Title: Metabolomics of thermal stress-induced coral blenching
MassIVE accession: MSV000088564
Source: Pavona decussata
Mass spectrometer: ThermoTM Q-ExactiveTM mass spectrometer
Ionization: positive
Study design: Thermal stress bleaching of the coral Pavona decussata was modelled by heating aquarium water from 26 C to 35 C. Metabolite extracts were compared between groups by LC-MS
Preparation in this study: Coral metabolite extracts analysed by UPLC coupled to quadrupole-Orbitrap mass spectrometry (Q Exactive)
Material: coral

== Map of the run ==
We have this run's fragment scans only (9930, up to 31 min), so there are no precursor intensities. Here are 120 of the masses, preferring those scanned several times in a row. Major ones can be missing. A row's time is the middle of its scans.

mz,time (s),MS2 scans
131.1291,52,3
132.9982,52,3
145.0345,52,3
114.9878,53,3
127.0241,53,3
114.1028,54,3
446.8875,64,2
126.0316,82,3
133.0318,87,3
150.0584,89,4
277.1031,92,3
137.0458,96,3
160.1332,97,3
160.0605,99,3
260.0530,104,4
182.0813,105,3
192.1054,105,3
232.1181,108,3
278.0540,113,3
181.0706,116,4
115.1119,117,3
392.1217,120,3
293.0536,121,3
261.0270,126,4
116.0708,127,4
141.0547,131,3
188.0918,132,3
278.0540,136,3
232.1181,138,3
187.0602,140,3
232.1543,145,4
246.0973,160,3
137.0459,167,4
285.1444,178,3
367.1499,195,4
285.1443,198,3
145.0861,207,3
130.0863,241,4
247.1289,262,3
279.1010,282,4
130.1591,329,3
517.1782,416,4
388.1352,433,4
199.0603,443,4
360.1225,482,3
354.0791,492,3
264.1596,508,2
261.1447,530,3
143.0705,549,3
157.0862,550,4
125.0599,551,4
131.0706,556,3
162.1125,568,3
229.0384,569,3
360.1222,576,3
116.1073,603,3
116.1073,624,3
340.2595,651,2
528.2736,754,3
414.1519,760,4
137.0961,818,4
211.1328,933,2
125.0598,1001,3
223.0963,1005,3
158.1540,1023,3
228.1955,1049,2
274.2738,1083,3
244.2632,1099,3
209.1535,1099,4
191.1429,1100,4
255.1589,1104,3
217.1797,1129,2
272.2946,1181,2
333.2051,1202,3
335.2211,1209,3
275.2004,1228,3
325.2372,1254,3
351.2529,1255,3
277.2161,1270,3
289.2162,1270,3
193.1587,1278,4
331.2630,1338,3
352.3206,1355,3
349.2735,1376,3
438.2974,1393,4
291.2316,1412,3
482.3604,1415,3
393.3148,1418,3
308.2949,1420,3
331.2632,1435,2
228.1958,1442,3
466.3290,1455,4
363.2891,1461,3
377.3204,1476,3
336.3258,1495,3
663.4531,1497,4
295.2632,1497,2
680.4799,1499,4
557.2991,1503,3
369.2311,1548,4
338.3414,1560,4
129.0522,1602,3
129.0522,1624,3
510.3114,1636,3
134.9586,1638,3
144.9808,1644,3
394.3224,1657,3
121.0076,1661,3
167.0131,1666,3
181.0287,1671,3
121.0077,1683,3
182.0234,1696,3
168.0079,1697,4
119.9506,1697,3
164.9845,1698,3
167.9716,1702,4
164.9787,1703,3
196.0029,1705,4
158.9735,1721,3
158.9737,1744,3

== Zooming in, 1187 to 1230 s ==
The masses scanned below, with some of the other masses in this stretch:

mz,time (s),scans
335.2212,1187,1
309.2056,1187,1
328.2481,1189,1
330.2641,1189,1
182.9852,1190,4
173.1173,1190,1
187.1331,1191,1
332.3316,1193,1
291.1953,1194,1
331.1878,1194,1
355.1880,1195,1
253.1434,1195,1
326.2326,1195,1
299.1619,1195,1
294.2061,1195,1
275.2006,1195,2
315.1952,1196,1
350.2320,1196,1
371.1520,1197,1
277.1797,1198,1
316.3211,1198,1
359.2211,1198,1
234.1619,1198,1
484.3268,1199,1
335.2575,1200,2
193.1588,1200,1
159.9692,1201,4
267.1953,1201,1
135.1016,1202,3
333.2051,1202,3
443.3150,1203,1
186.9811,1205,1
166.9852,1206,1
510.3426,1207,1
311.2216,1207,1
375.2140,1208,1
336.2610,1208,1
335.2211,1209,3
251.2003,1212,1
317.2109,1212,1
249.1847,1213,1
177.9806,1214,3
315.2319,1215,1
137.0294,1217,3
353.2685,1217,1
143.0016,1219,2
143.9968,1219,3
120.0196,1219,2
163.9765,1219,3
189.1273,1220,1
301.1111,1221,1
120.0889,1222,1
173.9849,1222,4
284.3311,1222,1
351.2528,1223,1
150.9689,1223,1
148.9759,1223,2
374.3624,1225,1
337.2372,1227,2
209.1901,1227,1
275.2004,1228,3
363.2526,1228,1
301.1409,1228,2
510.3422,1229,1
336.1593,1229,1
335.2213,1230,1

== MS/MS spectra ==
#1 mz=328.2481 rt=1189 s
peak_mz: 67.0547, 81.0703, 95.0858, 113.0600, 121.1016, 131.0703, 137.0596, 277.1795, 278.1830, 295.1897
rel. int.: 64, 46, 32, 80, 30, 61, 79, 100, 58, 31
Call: Likely formula C18H30O4 ([M+NH4]+, ion C18H34NO4+). Estimated probability 0.83.
Annotated peaks:
- 67.0547 C5H7+
- 81.0703 C6H9+
- 95.0858 C7H11+
- 113.0600 C6H9O2+
- 121.1016 C9H13+
- 131.0703 C6H11O3+ (C12H23NO lost)
- 137.0596 C8H9O2+

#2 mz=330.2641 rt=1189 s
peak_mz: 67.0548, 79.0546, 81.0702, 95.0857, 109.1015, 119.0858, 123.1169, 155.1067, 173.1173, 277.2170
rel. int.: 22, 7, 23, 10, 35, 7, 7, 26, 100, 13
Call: Ion formula C18H36NO4+; adduct and structure open. Estimated probability 1.00.
Annotated peaks:
- 67.0548 C5H7+
- 79.0546 C6H7+
- 81.0702 C6H9+
- 95.0857 C7H11+
- 109.1015 C8H13+
- 119.0858 C9H11+
- 123.1169 C9H15+
- 155.1067 C9H15O2+ (C9H21NO2 lost)
- 173.1173 C9H17O3+ (C9H19NO lost)
- 277.2170 C18H29O2+ (2 H2O + NH3 lost)

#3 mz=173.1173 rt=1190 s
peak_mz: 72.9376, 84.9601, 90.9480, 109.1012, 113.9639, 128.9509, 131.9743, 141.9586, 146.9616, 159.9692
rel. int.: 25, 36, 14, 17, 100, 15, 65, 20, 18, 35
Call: Likely formula C9H16O3 ([M+H]+, ion C9H17O3+). Some main peaks are unassigned, so the spectrum may be mixed.

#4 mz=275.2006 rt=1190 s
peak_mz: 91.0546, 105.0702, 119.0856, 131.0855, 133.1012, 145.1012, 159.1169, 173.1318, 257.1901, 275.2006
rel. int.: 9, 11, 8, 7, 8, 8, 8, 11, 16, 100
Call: Ion formula C18H27O2+; adduct and structure open. Estimated probability 1.00.
Annotated peaks:
- 91.0546 C7H7+ (C11H20O2 lost)
- 105.0702 C8H9+ (C10H18O2 lost)
- 119.0856 C9H11+ (C9H16O2 lost)
- 131.0855 C10H11+ (C8H16O2 lost)
- 133.1012 C10H13+ (C8H14O2 lost)
- 145.1012 C11H13+ (C7H14O2 lost)
- 159.1169 C12H15+ (C6H12O2 lost)
- 173.1318 C13H17+ (C5H10O2 lost)
- 257.1901 C18H25O+ (H2O lost)
- 275.2006 C18H27O2+ precursor

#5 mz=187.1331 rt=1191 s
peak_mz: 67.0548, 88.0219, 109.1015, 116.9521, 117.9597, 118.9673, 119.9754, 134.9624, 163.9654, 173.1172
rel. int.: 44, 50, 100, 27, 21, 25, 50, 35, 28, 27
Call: Fragments with one fitting formula: 109.1015 C8H13+, 67.0548 C5H7+.

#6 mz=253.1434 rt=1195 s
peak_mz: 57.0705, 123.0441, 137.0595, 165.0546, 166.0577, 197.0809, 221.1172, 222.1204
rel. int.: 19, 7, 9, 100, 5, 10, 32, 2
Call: Likely formula C14H20O4 ([M+H]+, ion C14H21O4+). Estimated probability 0.98.
Annotated peaks:
- 57.0705 C4H9+ (C10H12O4 lost)
- 123.0441 C7H7O2+ (C7H14O2 lost)
- 137.0595 C8H9O2+ (C6H12O2 lost)
- 165.0546 C9H9O3+ (C5H12O lost)
- 197.0809 C10H13O4+ (C4H8 lost)
- 221.1172 C13H17O3+ (CH4O lost)

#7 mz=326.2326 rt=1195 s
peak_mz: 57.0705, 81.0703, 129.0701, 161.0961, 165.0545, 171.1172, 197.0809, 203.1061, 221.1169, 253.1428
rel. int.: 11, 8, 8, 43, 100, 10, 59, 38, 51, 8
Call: Likely formula C18H28O4 ([M+NH4]+, ion C18H32NO4+). Estimated probability 0.93.
Annotated peaks:
- 57.0705 C4H9+
- 81.0703 C6H9+
- 129.0701 C10H9+
- 161.0961 C11H13O+
- 165.0545 C9H9O3+
- 171.1172 C13H15+
- 197.0809 C10H13O4+ (C8H19N lost)

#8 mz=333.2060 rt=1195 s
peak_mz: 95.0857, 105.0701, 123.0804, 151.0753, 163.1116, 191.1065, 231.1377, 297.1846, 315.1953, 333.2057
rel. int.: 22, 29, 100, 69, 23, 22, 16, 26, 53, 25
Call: Ion formula C20H29O4+; adduct and structure open. Estimated probability 1.00.
Annotated peaks:
- 95.0857 C7H11+
- 105.0701 C8H9+
- 123.0804 C8H11O+
- 151.0753 C9H11O2+ (C11H18O2 lost)
- 163.1116 C11H15O+ (C9H14O3 lost)
- 191.1065 C12H15O2+ (C8H14O2 lost)
- 231.1377 C15H19O2+ (C5H10O2 lost)
- 297.1846 C20H25O2+ (2 H2O lost)
- 315.1953 C20H27O3+ (H2O lost)
- 333.2057 C20H29O4+ precursor

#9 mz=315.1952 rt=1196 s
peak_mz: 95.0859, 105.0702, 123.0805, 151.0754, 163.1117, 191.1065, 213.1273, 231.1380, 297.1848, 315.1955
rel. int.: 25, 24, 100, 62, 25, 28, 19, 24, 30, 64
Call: Ion formula C20H27O3+; adduct and structure open. Estimated probability 0.99.
Annotated peaks:
- 95.0859 C7H11+
- 105.0702 C8H9+
- 123.0805 C8H11O+ (C12H16O2 lost)
- 151.0754 C9H11O2+ (C11H16O lost)
- 163.1117 C11H15O+ (C9H12O2 lost)
- 191.1065 C12H15O2+ (C8H12O lost)
- 213.1273 C15H17O+ (C5H10O2 lost)
- 231.1380 C15H19O2+ (C5H8O lost)
- 297.1848 C20H25O2+ (H2O lost)
- 315.1955 C20H27O3+ precursor

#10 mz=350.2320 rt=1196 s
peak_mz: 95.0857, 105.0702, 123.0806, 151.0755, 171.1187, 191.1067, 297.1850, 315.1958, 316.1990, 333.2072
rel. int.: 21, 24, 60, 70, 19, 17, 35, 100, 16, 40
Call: Likely formula C20H28O4 ([M+NH4]+, ion C20H32NO4+). Estimated probability 0.97.
Annotated peaks:
- 95.0857 C7H11+
- 105.0702 C8H9+
- 123.0806 C8H11O+
- 151.0755 C9H11O2+ (C11H21NO2 lost)
- 191.1067 C12H15O2+ (C8H17NO2 lost)
- 297.1850 C20H25O2+ (2 H2O + NH3 lost)
- 315.1958 C20H27O3+ (H2O + NH3 lost)
- 333.2072 C20H29O4+ (NH3 lost)

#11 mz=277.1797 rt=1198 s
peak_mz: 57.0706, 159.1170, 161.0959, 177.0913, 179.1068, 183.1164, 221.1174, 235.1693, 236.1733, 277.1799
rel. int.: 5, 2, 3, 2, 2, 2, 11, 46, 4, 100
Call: Likely formula C17H24O3 ([M+H]+, ion C17H25O3+). Estimated probability 0.86.
Chance of each structure for C17H24O3 [M+H]+:
- (2,6-ditert-butyl-4-formylphenyl) acetate, CC(=O)Oc1c(C(C)(C)C)cc(C=O)cc1C(C)(C)C: 0.09
- (3,6-ditert-butyl-2-formylphenyl) acetate, CC(=O)Oc1c(C(C)(C)C)ccc(C(C)(C)C)c1C=O: 0.04
- C=C1C(C2C(CCC(C)=O)C2(C)C)=CCC1OC(C)=O: 0.04
- none of these: 0.83
Annotated peaks:
- 57.0706 C4H9+
- 159.1170 C12H15+ (C5H10O3 lost)
- 161.0959 C11H13O+ (C6H12O2 lost)
- 183.1164 C14H15+
- 221.1174 C13H17O3+ (C4H8 lost)
- 235.1693 C15H23O2+ (C2H2O lost)
- 277.1799 C17H25O3+ precursor

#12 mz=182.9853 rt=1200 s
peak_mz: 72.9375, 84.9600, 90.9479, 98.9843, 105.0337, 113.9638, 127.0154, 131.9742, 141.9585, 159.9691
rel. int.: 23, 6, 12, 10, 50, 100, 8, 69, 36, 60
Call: Reads as inorganic or metal-containing ion. Estimated probability 0.80.

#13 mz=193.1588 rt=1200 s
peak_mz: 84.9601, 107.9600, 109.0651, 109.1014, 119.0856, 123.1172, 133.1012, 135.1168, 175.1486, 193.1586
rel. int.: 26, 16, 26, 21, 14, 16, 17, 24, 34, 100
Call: Ion formula C13H21O+; adduct and structure open. Estimated probability 1.00.
Chance of each structure for C13H20O [M+H]+:
- Ionone, CC(=O)C=CC1C(C)=CCCC1(C)C: 0.21
- pseudoionone, CC(=O)C=CC=C(C)CCC=C(C)C: 0.10
- 7-methyl-4-propan-2-yl-1,3,3a,4,5,7a-hexahydroinden-2-one, CC1=CCC(C(C)C)C2CC(=O)CC12: 0.04
- none of these: 0.65
Annotated peaks:
- 109.0651 C7H9O+ (C6H12 lost)
- 109.1014 C8H13+ (C5H8O lost)
- 119.0856 C9H11+ (C4H10O lost)
- 123.1172 C9H15+ (C4H6O lost)
- 133.1012 C10H13+ (C3H8O lost)
- 135.1168 C10H15+ (C3H6O lost)
- 175.1486 C13H19+ (H2O lost)
- 193.1586 C13H21O+ precursor

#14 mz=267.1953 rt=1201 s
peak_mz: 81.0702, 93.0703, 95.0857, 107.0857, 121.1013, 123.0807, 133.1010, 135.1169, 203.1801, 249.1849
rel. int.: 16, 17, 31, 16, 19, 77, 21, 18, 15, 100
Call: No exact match. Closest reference: FA 18:2;O3 ([M+H-2H2O]+ 293.2111), shifted by -26.0157 (-C2H2). Ion formula C16H27O3+. Treat the relationship as a lead only.
Annotated peaks:
- 81.0702 C6H9+ (C10H18O3 lost)
- 93.0703 C7H9+ (C9H18O3 lost)
- 95.0857 C7H11+ (C9H16O3 lost)
- 107.0857 C8H11+ (C8H16O3 lost)
- 121.1013 C9H13+ (C7H14O3 lost)
- 123.0807 C8H11O+ (C8H16O2 lost)
- 133.1010 C10H13+ (C6H14O3 lost)
- 135.1169 C10H15+ (C6H12O3 lost)
- 203.1801 C15H23+ (CH2O2 + H2O lost)
- 249.1849 C16H25O2+ (H2O lost)

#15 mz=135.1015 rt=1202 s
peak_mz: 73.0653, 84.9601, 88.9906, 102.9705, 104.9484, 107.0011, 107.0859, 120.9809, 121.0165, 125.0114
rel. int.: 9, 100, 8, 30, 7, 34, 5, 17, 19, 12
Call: Ion formula C6H15O3+; adduct and structure open. Some main peaks are unassigned, so the spectrum may be mixed.

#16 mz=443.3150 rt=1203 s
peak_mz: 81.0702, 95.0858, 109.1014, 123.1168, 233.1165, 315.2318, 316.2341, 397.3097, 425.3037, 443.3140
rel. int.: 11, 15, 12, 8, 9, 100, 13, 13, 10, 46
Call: Ion formula C28H43O4+; adduct and structure open. Estimated probability 0.99.
Annotated peaks:
- 81.0702 C6H9+
- 95.0858 C7H11+
- 109.1014 C8H13+
- 123.1168 C9H15+
- 315.2318 C21H31O2+ (C7H12O2 lost)
- 397.3097 C27H41O2+ (CH2O2 lost)
- 443.3140 C28H43O4+ precursor

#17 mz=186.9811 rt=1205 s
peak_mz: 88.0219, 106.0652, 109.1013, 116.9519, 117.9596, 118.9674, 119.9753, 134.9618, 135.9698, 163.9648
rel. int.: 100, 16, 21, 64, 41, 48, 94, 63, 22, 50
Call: Not annotated.

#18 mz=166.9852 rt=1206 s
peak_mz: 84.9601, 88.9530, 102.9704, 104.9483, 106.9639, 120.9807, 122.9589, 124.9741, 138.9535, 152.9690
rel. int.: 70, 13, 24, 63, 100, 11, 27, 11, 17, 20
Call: Reads as inorganic or metal-containing ion. Estimated probability 0.80.

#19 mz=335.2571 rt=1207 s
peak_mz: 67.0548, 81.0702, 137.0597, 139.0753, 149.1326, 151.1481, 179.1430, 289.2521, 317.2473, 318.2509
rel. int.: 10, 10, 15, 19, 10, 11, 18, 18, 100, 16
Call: Ion formula C21H35O3+; adduct and structure open. Estimated probability 0.96.
Annotated peaks:
- 67.0548 C5H7+
- 81.0702 C6H9+
- 137.0597 C8H9O2+ (C13H26O lost)
- 139.0753 C8H11O2+ (C13H24O lost)
- 149.1326 C11H17+ (C10H18O3 lost)
- 151.1481 C11H19+ (C10H16O3 lost)
- 179.1430 C12H19O+ (C9H16O2 lost)
- 289.2521 C20H33O+ (CH2O2 lost)
- 317.2473 C21H33O2+ (H2O lost)

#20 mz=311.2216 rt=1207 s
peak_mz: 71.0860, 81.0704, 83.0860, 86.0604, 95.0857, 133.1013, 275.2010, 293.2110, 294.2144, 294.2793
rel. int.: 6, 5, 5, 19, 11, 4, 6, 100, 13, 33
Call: Best ion formula, uncertain: C18H31O4+. Estimated probability 0.77.
Annotated peaks:
- 71.0860 C5H11+
- 81.0704 C6H9+
- 83.0860 C6H11+
- 95.0857 C7H11+
- 133.1013 C10H13+ (C8H18O4 lost)
- 275.2010 C18H27O2+ (2 H2O lost)
- 293.2110 C18H29O3+ (H2O lost)

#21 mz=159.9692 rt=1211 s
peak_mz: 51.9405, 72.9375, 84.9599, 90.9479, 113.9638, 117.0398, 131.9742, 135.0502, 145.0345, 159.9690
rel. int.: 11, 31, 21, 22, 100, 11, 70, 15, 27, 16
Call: Reads as inorganic or metal-containing ion. Estimated probability 0.80.

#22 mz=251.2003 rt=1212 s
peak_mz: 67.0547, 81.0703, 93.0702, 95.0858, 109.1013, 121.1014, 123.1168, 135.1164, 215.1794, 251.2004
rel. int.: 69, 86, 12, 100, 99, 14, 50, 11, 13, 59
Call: Ion formula C16H27O2+; adduct and structure open. Estimated probability 1.00.
Annotated peaks:
- 67.0547 C5H7+ (C11H20O2 lost)
- 81.0703 C6H9+ (C10H18O2 lost)
- 93.0702 C7H9+ (C9H18O2 lost)
- 95.0858 C7H11+ (C9H16O2 lost)
- 109.1013 C8H13+ (C8H14O2 lost)
- 121.1014 C9H13+ (C7H14O2 lost)
- 123.1168 C9H15+ (C7H12O2 lost)
- 135.1164 C10H15+ (C6H12O2 lost)
- 215.1794 C16H23+ (2 H2O lost)
- 251.2004 C16H27O2+ precursor

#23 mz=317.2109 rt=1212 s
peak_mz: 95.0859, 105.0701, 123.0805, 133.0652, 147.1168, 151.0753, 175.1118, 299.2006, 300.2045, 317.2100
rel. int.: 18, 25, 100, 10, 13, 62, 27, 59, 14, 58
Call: Ion formula C20H29O3+; adduct and structure open. Estimated probability 0.99.
Annotated peaks:
- 95.0859 C7H11+
- 105.0701 C8H9+
- 123.0805 C8H11O+ (C12H18O2 lost)
- 133.0652 C9H9O+ (C11H20O2 lost)
- 147.1168 C11H15+ (C9H14O3 lost)
- 151.0753 C9H11O2+ (C11H18O lost)
- 175.1118 C12H15O+ (C8H14O2 lost)
- 299.2006 C20H27O2+ (H2O lost)
- 317.2100 C20H29O3+ precursor

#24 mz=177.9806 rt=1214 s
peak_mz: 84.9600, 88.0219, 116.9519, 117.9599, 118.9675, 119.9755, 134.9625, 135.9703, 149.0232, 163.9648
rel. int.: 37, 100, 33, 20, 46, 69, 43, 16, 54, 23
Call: Reads as inorganic or metal-containing ion. Estimated probability 0.80.

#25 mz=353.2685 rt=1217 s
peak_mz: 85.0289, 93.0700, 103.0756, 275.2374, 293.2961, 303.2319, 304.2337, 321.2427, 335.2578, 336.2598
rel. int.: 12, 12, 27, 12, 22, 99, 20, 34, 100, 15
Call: Likely formula C21H36O4 ([M+H]+, ion C21H37O4+). Estimated probability 0.99.
Annotated peaks:
- 85.0289 C4H5O2+
- 93.0700 C7H9+
- 103.0756 C5H11O2+
- 275.2374 C19H31O+ (C2H6O3 lost)
- 303.2319 C20H31O2+
- 321.2427 C20H33O3+ (CH4O lost)
- 335.2578 C21H35O3+ (H2O lost)

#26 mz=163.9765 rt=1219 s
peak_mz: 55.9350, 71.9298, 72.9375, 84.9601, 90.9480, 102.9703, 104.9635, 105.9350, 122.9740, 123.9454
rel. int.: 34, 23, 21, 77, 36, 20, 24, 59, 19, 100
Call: Reads as inorganic or metal-containing ion. Estimated probability 0.80.

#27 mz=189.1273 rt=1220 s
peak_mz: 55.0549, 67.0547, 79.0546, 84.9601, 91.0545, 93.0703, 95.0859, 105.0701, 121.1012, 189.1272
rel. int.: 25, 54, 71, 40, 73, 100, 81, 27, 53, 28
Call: Ion formula C13H17O+; adduct and structure open. Estimated probability 1.00.
Annotated peaks:
- 55.0549 C4H7+ (C9H10O lost)
- 67.0547 C5H7+ (C8H10O lost)
- 79.0546 C6H7+ (C7H10O lost)
- 91.0545 C7H7+ (C6H10O lost)
- 93.0703 C7H9+ (C6H8O lost)
- 95.0859 C7H11+ (C6H6O lost)
- 105.0701 C8H9+ (C5H8O lost)
- 121.1012 C9H13+ (C4H4O lost)
- 189.1272 C13H17O+ precursor

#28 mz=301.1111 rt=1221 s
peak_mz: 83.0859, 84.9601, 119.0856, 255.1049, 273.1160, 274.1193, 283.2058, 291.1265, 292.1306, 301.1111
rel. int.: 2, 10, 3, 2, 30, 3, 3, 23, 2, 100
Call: Neutral losses: CO to 273.1160. Fragments with one fitting formula: 119.0856 C9H11+, 83.0859 C6H11+.

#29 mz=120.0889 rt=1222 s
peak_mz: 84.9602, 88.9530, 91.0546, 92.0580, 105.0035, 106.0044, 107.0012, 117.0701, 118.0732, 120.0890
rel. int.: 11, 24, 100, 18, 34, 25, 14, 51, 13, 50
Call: Unassigned.

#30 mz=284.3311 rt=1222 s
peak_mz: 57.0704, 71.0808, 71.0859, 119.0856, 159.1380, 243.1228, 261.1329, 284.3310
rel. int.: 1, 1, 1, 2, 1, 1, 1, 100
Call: Best ion formula, uncertain: C19H42N+.

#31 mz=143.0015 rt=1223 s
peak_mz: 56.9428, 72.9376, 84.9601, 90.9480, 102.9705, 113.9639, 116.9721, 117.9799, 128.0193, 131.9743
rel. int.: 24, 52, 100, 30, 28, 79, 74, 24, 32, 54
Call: Reads as inorganic or metal-containing ion. Estimated probability 0.80.

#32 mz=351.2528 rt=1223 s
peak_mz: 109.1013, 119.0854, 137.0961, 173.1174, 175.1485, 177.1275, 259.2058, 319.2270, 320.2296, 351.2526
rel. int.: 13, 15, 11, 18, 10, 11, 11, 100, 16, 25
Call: Ion formula C21H35O4+; adduct and structure open. Estimated probability 1.00.
Annotated peaks:
- 109.1013 C8H13+
- 119.0854 C9H11+
- 137.0961 C9H13O+
- 173.1174 C9H17O3+ (C12H18O lost)
- 175.1485 C13H19+ (C8H16O4 lost)
- 177.1275 C12H17O+ (C9H18O3 lost)
- 259.2058 C18H27O+ (C3H8O3 lost)
- 319.2270 C20H31O3+ (CH4O lost)
- 351.2526 C21H35O4+ precursor

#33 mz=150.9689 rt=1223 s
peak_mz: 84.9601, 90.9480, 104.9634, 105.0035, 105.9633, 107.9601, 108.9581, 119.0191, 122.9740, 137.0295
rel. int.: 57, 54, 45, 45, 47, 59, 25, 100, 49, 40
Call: Neutral losses: CO to 122.9740, C2H2O to 108.9581, CH2O2 to 104.9634, C2H4O2 to 90.9480.

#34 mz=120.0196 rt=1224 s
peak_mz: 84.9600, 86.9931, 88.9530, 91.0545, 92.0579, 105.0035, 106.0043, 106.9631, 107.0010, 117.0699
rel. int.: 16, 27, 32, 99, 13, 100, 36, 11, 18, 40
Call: No annotation.

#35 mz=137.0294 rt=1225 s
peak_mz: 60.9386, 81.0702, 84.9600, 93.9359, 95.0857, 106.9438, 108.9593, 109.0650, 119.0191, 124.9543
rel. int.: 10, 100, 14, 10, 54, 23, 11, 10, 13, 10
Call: Neutral losses: H2O to 119.0191.

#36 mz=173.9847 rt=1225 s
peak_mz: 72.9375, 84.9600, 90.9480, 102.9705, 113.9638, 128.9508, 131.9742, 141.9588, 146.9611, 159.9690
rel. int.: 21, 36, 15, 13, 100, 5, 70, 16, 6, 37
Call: Reads as inorganic or metal-containing ion. Estimated probability 0.80.

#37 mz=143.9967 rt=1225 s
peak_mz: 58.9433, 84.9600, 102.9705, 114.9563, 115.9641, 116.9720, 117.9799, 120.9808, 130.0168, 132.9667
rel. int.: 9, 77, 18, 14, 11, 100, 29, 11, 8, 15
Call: Reads as inorganic or metal-containing ion. Estimated probability 0.80.

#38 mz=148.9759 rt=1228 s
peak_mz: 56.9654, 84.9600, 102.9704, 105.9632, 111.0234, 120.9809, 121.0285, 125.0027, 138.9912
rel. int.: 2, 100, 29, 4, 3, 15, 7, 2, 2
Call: Neutral losses: CO to 120.9809, CH2O2 to 102.9704, CH2O2 + H2O to 84.9600.

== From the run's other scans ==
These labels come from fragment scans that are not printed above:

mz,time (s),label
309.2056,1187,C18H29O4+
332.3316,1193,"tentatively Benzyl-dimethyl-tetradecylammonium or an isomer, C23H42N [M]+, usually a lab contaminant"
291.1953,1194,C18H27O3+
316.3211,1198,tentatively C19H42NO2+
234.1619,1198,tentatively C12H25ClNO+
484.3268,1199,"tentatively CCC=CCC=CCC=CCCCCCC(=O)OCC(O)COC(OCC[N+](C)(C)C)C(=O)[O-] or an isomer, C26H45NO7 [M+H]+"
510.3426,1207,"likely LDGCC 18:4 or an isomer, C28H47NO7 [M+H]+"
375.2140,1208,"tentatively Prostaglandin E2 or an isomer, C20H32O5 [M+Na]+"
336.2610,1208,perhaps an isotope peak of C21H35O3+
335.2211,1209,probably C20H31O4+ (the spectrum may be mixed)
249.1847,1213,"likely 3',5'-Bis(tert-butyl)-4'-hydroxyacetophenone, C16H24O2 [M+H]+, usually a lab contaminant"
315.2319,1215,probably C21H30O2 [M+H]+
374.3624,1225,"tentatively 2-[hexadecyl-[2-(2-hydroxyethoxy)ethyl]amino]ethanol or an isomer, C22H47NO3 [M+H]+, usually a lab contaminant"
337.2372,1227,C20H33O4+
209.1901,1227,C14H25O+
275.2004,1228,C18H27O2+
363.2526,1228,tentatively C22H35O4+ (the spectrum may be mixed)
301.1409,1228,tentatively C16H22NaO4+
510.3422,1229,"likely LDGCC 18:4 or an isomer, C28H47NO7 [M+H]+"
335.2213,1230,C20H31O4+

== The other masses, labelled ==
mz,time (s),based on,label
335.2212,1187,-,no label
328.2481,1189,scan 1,probably C18H30O4 [M+NH4]+
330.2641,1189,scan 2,C18H36NO4+
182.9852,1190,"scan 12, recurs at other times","probably an inorganic or metal-containing ion (perhaps background, or a peak's tail)"
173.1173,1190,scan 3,probably C9H16O3 [M+H]+ (the spectrum may be mixed)
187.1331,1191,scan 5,no label
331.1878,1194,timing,probably [M+Na]+ of the molecule that gives 326.2326 (C18H28O4)
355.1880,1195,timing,probably [M+Na]+ of the molecule that gives 350.2320 (C20H28O4)
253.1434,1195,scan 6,probably C14H20O4 [M+H]+
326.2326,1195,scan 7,probably C18H28O4 [M+NH4]+
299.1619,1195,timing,probably [M+Na]+ of the molecule that gives 277.1797 (C17H24O3)
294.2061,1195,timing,probably [M+NH4]+ of the molecule that gives 277.1797 (C17H24O3)
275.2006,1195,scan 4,C18H27O2+
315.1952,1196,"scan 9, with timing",probably [M+H-H2O]+ of the molecule that gives 350.2320 (C20H28O4)
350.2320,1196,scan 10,probably C20H28O4 [M+NH4]+
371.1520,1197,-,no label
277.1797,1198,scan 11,probably C17H24O3 [M+H]+
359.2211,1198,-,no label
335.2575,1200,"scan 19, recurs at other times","C21H35O3+ (perhaps background, or a peak's tail)"
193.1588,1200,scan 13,C13H21O+
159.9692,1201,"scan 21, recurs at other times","probably an inorganic or metal-containing ion (perhaps background, or a peak's tail)"
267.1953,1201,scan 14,C16H27O3+
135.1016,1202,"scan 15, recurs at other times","probably C6H15O3+ (the spectrum may be mixed) (perhaps background, or a peak's tail)"
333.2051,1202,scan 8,C20H29O4+
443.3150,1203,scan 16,C28H43O4+
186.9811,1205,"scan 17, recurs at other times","no label (perhaps background, or a peak's tail)"
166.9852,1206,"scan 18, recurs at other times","probably an inorganic or metal-containing ion (perhaps background, or a peak's tail)"
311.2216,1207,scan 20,tentatively C18H31O4+
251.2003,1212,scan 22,C16H27O2+
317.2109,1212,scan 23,C20H29O3+
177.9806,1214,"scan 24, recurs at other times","probably an inorganic or metal-containing ion (perhaps background, or a peak's tail)"
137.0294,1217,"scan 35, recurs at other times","no label (perhaps background, or a peak's tail)"
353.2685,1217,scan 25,probably C21H36O4 [M+H]+
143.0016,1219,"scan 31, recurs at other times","probably an inorganic or metal-containing ion (perhaps background, or a peak's tail)"
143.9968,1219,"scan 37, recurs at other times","probably an inorganic or metal-containing ion (perhaps background, or a peak's tail)"
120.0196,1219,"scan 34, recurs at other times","no label (perhaps background, or a peak's tail)"
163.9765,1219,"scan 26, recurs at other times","probably an inorganic or metal-containing ion (perhaps background, or a peak's tail)"
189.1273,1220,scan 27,C13H17O+
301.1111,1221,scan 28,no label
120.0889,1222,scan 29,no label
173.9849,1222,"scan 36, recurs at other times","probably an inorganic or metal-containing ion (perhaps background, or a peak's tail)"
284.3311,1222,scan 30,tentatively C19H42N+
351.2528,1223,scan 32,C21H35O4+
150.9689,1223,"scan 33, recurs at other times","no label (perhaps background, or a peak's tail)"
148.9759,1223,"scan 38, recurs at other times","no label (perhaps background, or a peak's tail)"
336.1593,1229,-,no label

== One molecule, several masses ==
- At 1195 s, 2 masses probably come from one molecule, C18H28O4: 326.2326 [M+NH4]+ and 331.1878 [M+Na]+.
- At 1196 s, 3 masses probably come from one molecule, C20H28O4: 350.2320 [M+NH4]+, 355.1880 [M+Na]+ and 315.1952 [M+H-H2O]+.
- At 1198 s, 3 masses probably come from one molecule, C17H24O3: 277.1797 [M+H]+, 299.1619 [M+Na]+ and 294.2061 [M+NH4]+.